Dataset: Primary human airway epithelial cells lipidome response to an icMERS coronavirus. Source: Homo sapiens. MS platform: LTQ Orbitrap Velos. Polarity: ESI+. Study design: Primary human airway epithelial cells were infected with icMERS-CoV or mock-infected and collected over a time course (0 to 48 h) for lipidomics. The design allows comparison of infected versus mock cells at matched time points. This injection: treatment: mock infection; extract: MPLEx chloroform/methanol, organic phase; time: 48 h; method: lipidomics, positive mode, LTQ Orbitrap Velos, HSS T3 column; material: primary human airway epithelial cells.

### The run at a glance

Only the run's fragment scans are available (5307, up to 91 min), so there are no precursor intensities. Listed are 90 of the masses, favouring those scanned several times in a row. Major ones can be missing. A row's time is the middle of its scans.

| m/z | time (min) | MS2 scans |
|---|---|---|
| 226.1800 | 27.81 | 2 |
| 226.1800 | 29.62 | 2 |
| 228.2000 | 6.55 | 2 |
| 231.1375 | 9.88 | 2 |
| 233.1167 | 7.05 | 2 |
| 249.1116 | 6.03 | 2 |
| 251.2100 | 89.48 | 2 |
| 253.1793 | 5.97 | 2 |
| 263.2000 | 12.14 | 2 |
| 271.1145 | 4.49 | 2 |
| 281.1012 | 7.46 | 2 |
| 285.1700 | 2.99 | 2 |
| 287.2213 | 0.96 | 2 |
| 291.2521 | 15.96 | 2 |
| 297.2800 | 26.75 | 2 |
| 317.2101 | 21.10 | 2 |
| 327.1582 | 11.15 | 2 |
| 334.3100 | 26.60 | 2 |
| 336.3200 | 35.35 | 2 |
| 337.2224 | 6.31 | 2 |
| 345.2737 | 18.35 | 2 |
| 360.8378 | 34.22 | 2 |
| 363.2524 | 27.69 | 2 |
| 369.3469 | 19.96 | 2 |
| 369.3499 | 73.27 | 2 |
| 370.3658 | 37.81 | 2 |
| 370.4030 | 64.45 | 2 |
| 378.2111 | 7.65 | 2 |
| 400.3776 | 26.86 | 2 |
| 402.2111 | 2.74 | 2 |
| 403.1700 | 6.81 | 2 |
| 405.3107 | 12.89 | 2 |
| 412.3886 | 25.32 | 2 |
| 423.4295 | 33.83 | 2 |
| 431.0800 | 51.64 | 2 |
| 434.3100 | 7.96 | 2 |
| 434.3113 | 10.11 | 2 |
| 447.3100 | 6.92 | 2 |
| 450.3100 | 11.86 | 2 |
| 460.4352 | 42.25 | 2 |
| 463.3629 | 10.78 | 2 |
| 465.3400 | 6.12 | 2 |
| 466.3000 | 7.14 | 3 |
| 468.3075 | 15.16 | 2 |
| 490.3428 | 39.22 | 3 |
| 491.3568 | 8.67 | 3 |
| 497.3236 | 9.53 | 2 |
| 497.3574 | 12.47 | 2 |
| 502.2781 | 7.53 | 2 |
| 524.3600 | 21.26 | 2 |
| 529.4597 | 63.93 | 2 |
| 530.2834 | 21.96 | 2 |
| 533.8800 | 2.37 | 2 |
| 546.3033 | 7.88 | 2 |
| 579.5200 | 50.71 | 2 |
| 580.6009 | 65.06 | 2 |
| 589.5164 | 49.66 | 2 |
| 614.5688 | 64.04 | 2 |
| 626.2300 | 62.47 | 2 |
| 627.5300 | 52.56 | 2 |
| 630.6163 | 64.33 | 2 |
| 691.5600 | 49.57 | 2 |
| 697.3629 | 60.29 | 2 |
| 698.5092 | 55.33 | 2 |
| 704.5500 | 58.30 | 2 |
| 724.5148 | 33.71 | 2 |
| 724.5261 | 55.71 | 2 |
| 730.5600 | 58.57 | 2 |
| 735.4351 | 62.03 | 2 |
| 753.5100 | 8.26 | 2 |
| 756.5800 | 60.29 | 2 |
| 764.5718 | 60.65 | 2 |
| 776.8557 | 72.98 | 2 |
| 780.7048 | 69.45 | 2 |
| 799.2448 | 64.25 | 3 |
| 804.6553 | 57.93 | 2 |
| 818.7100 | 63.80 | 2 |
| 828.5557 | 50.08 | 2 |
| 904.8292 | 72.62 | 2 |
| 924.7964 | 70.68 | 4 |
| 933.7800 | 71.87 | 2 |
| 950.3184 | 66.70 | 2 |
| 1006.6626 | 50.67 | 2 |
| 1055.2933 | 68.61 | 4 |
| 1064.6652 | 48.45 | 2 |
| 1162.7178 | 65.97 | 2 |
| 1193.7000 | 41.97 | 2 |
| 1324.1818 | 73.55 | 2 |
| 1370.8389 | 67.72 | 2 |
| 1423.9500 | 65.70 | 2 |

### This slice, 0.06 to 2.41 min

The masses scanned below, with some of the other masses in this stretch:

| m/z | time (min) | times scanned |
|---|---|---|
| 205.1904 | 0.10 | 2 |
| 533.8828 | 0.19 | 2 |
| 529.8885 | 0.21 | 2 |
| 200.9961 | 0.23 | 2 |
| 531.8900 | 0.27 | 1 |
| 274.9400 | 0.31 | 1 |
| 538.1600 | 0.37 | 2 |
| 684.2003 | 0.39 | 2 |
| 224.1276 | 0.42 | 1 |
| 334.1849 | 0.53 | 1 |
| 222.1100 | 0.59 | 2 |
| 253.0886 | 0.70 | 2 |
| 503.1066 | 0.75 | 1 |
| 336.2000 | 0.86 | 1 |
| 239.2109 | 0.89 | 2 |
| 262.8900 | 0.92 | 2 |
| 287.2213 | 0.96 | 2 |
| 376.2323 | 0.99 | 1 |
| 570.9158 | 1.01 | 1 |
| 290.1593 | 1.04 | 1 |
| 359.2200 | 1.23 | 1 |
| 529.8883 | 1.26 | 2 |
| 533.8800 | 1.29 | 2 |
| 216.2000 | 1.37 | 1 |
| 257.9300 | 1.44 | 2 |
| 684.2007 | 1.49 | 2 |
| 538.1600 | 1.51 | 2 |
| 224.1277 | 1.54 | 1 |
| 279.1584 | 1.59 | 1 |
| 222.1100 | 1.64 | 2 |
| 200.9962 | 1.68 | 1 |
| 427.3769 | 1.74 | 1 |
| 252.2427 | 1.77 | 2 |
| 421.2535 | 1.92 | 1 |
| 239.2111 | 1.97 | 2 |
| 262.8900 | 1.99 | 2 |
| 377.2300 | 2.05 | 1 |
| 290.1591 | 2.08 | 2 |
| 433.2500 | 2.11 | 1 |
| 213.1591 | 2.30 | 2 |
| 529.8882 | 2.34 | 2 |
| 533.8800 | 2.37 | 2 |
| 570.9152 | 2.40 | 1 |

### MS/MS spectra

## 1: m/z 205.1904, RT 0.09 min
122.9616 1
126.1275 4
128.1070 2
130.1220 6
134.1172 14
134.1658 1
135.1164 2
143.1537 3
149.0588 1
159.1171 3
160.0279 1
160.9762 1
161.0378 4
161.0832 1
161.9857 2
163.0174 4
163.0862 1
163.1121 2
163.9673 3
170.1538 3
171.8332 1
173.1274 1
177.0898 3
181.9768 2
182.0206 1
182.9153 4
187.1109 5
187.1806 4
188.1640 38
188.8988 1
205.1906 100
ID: Composition C10H25N2O2+; not identified further.
Fragment ions:
- m/z 126.1275 C8H16N+
- m/z 128.1070 C7H14NO+
- m/z 130.1220 C7H16NO+ loss of C3H9NO
- m/z 134.1172 C6H16NO2+ loss of C4H9N
- m/z 143.1537 C8H19N2+ loss of C2H6O2
- m/z 170.1538 C10H20NO+ loss of H2O + NH3
- m/z 187.1806 C10H23N2O+ loss of H2O
- m/z 188.1640 C10H22NO2+ loss of NH3
- m/z 205.1906 C10H25N2O2+ precursor

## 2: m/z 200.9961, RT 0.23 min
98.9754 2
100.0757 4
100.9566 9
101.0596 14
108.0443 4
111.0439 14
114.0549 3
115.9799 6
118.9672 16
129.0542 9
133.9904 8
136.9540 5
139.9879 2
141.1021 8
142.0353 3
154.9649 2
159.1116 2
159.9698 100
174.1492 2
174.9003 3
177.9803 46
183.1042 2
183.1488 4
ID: Reads as inorganic or metal-containing ion.

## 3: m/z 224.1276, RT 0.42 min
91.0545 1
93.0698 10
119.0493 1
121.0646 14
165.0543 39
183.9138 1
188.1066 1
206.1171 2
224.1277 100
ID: Composition C12H18NO3+; not identified further.
Fragment ions:
- m/z 93.0698 C7H9+ loss of C5H9NO3
- m/z 121.0646 C8H9O+ loss of C4H9NO2
- m/z 165.0543 C9H9O3+ loss of C3H9N
- m/z 206.1171 C12H16NO2+ loss of H2O
- m/z 224.1277 C12H18NO3+ precursor

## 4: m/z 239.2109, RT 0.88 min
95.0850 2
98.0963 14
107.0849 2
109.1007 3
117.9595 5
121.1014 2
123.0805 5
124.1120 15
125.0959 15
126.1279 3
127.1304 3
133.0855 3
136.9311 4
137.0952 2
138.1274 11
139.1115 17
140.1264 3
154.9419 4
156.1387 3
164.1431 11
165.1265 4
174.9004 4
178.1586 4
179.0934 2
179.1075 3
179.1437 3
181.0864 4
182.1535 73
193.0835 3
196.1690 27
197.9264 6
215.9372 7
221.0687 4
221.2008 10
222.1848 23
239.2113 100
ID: Composition C14H27N2O+; not identified further.
Fragment ions:
- m/z 98.0963 C6H12N+ loss of C8H15NO
- m/z 123.0805 C8H11O+ loss of C6H16N2
- m/z 124.1120 C8H14N+ loss of C6H13NO
- m/z 125.0959 C8H13O+ loss of C6H14N2
- m/z 138.1274 C9H16N+ loss of C5H11NO
- m/z 139.1115 C9H15O+ loss of C5H12N2
- m/z 156.1387 C9H18NO+ loss of C5H9N
- m/z 164.1431 C11H18N+ loss of C3H9NO
- m/z 165.1265 C11H17O+ loss of C3H10N2
- m/z 178.1586 C12H20N+ loss of C2H7NO
- m/z 182.1535 C11H20NO+ loss of C3H7N
- m/z 196.1690 C12H22NO+ loss of C2H5N
- m/z 221.2008 C14H25N2+ loss of H2O
- m/z 222.1848 C14H24NO+ loss of NH3
- m/z 239.2113 C14H27N2O+ precursor

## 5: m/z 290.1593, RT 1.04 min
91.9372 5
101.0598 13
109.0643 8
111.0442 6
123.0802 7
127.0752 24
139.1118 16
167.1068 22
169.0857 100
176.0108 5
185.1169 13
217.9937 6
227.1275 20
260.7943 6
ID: C13H24NO6+; most likely C13H20O6 as [M+NH4]+. No structure assigned.
Fragment ions:
- m/z 101.0598 C5H9O2+ loss of C8H15NO4
- m/z 109.0643 C7H9O+ loss of C6H15NO5
- m/z 111.0442 C6H7O2+ loss of C7H17NO4
- m/z 123.0802 C8H11O+ loss of C5H13NO5
- m/z 127.0752 C7H11O2+ loss of C6H13NO4
- m/z 139.1118 C9H15O+ loss of C4H9NO5
- m/z 167.1068 C10H15O2+ loss of C3H9NO4
- m/z 169.0857 C9H13O3+ loss of C4H11NO3
- m/z 185.1169 C10H17O3+ loss of C3H7NO3
- m/z 227.1275 C12H19O4+ loss of CH5NO2
Candidates for C13H20O6 [M+NH4]+, with the chance of each:
- 0.05 6,8-dioxotridecanedioic acid, O=C(O)CCCCC(=O)CC(=O)CCCCC(=O)O
- 0.03 CCC1CC(=O)OC(C)CC(=O)OC(C)CC(=O)O1
- 0.03 CC(C)(CC(=O)CC(=O)CC(C)(C)C(=O)O)C(=O)O (in silico)
- 0.89 other

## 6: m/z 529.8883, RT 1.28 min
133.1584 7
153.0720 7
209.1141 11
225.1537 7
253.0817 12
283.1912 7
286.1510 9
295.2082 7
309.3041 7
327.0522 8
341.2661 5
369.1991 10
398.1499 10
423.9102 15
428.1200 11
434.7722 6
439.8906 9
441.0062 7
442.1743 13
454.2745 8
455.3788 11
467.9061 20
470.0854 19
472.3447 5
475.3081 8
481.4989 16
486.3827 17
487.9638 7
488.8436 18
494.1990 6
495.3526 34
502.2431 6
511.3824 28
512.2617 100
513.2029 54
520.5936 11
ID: Reads as inorganic or metal-containing ion. A better scan would help confirm this.

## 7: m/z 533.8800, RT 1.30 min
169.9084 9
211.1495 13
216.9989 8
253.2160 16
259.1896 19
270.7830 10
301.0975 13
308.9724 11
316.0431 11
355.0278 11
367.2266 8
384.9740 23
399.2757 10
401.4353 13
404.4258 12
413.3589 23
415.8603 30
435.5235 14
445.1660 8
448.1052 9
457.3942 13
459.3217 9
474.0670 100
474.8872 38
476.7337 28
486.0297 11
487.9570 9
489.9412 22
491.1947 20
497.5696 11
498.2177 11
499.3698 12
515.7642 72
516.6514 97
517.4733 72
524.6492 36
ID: Reads as inorganic or metal-containing ion. A better scan would help confirm this.

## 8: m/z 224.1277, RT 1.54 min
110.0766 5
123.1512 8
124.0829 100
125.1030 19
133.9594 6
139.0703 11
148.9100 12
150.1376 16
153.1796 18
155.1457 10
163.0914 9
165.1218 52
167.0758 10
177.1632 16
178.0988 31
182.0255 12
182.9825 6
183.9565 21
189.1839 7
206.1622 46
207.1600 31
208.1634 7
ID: Composition C12H18NO3+; not identified further. A better scan would help confirm this. Much of the strong signal is not assigned to this ion.

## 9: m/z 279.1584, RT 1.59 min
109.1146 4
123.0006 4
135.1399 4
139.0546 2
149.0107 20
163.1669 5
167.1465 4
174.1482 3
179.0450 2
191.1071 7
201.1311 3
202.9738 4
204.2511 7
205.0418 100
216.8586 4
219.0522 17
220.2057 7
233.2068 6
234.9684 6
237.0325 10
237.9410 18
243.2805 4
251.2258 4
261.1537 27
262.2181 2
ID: Composition C16H23O4+; not identified further. A better scan would help confirm this. Much of the strong signal is not assigned to this ion.

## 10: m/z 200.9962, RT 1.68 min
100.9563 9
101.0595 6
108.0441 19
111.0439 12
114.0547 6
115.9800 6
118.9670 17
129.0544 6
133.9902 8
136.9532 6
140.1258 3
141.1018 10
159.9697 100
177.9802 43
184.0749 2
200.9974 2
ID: Reads as inorganic or metal-containing ion.

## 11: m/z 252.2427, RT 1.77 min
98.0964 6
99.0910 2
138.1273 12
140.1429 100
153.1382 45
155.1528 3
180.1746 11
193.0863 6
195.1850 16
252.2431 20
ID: C15H30N3+; most likely C15H29N3 as [M+H]+. No structure assigned.
Fragment ions:
- m/z 98.0964 C6H12N+ loss of C9H18N2
- m/z 138.1273 C9H16N+ loss of C6H14N2
- m/z 140.1429 C9H18N+ loss of C6H12N2
- m/z 153.1382 C9H17N2+ loss of C6H13N
- m/z 180.1746 C12H22N+ loss of C3H8N2
- m/z 195.1850 C12H23N2+ loss of C3H7N
- m/z 252.2431 C15H30N3+ precursor

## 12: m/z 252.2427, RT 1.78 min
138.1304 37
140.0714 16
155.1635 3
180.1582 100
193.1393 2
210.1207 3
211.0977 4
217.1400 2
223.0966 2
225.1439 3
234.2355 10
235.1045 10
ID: Ion formula probably C15H30N3+. A better scan would help confirm this. Much of the strong signal is not assigned to this ion.

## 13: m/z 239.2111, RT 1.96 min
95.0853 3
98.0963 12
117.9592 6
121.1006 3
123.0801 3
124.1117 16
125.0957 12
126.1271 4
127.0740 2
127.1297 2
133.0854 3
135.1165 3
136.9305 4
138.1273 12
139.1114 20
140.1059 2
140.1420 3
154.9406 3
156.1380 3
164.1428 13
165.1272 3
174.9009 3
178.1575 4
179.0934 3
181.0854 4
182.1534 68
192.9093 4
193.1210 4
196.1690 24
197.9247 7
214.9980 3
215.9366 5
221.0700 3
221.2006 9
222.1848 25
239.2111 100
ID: Composition C14H27N2O+; not identified further.
Fragment ions:
- m/z 95.0853 C7H11+ loss of C7H16N2O
- m/z 98.0963 C6H12N+ loss of C8H15NO
- m/z 124.1117 C8H14N+ loss of C6H13NO
- m/z 125.0957 C8H13O+ loss of C6H14N2
- m/z 126.1271 C8H16N+ loss of C6H11NO
- m/z 138.1273 C9H16N+ loss of C5H11NO
- m/z 139.1114 C9H15O+ loss of C5H12N2
- m/z 164.1428 C11H18N+ loss of C3H9NO
- m/z 165.1272 C11H17O+ loss of C3H10N2
- m/z 182.1534 C11H20NO+ loss of C3H7N
- m/z 196.1690 C12H22NO+ loss of C2H5N
- m/z 221.2006 C14H25N2+ loss of H2O
- m/z 222.1848 C14H24NO+ loss of NH3
- m/z 239.2111 C14H27N2O+ precursor

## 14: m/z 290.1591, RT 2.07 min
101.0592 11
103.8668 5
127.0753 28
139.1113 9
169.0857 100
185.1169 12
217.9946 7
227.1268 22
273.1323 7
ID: Composition C13H24NO6+; not identified further.
Fragment ions:
- m/z 101.0592 C5H9O2+ loss of C8H15NO4
- m/z 127.0753 C7H11O2+ loss of C6H13NO4
- m/z 139.1113 C9H15O+ loss of C4H9NO5
- m/z 169.0857 C9H13O3+ loss of C4H11NO3
- m/z 185.1169 C10H17O3+ loss of C3H7NO3
- m/z 227.1268 C12H19O4+ loss of CH5NO2
- m/z 273.1323 C13H21O6+ loss of NH3

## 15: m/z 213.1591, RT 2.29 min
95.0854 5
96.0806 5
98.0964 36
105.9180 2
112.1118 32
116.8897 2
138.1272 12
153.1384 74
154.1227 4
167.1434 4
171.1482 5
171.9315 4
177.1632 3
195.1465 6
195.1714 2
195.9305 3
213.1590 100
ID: Composition C11H21N2O2+; not identified further.
Fragment ions:
- m/z 95.0854 C7H11+ loss of C4H10N2O2
- m/z 96.0806 C6H10N+ loss of C5H11NO2
- m/z 98.0964 C6H12N+ loss of C5H9NO2
- m/z 112.1118 C7H14N+ loss of C4H7NO2
- m/z 138.1272 C9H16N+ loss of C2H5NO2
- m/z 153.1384 C9H17N2+ loss of C2H4O2
- m/z 154.1227 C9H16NO+ loss of C2H5NO
- m/z 171.1482 C9H19N2O+ loss of C2H2O
- m/z 213.1590 C11H21N2O2+ precursor

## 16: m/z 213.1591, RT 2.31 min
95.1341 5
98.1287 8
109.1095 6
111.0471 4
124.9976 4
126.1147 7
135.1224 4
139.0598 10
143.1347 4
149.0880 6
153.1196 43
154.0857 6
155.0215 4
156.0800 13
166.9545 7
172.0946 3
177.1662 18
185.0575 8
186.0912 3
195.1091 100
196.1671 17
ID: Composition C11H21N2O2+; not identified further. A better scan would help confirm this. Much of the strong signal is not assigned to this ion.

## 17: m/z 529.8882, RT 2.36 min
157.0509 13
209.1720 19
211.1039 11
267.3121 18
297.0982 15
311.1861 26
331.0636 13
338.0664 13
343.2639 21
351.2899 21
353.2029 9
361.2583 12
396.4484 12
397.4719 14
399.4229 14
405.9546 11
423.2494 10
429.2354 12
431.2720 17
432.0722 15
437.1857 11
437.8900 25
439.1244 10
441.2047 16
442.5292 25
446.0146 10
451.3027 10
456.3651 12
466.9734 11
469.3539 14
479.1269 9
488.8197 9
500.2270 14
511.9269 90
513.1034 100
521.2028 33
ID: Reads as inorganic or metal-containing ion. A better scan would help confirm this.

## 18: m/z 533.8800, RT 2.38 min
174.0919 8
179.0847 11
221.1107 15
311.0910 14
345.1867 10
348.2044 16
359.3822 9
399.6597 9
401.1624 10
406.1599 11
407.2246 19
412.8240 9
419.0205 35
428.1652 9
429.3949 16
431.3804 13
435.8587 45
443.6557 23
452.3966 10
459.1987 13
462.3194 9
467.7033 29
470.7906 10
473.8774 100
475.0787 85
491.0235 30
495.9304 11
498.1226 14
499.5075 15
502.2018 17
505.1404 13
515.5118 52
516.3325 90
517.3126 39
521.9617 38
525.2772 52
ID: Reads as inorganic or metal-containing ion. A better scan would help confirm this.

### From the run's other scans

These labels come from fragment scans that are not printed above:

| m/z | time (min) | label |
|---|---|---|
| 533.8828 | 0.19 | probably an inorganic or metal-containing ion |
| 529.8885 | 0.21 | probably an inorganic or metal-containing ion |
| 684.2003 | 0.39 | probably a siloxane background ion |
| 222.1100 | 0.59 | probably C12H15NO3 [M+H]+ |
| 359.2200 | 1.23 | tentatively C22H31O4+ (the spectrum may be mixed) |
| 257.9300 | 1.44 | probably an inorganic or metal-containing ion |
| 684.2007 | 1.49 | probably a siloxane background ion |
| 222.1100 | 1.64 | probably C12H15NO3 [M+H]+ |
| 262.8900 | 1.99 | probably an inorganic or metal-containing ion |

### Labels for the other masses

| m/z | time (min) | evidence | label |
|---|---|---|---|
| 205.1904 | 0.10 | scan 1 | C10H25N2O2+ |
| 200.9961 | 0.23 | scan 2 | probably an inorganic or metal-containing ion |
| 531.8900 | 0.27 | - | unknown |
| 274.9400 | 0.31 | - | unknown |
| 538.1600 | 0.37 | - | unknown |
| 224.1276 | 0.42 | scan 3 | C12H18NO3+ |
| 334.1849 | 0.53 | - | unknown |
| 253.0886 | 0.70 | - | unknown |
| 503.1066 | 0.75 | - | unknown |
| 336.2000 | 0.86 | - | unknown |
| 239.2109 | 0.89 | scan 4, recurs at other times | C14H27N2O+ (perhaps background, or a peak's tail) |
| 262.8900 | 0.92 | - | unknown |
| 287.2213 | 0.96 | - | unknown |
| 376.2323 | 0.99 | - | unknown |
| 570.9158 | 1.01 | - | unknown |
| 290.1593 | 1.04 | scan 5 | probably C13H20O6 [M+NH4]+ |
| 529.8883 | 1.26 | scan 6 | probably an inorganic or metal-containing ion |
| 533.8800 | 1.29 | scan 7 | probably an inorganic or metal-containing ion |
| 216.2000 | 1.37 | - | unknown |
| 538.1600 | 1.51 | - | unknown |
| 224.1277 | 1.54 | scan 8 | probably C12H18NO3+ (the spectrum may be mixed) |
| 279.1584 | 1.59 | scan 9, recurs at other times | probably C16H23O4+ (the spectrum may be mixed) (perhaps background, or a peak's tail) |
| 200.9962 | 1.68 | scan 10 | probably an inorganic or metal-containing ion |
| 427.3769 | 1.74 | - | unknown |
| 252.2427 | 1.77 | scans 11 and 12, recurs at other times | probably C15H29N3 [M+H]+ (perhaps background, or a peak's tail) |
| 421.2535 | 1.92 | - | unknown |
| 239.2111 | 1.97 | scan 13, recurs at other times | C14H27N2O+ (perhaps background, or a peak's tail) |
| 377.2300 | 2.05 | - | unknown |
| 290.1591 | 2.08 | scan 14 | C13H24NO6+ |
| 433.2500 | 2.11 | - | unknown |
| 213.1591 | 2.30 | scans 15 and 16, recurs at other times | C11H21N2O2+ (perhaps background, or a peak's tail) |
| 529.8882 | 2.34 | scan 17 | probably an inorganic or metal-containing ion |
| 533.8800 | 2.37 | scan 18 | probably an inorganic or metal-containing ion |
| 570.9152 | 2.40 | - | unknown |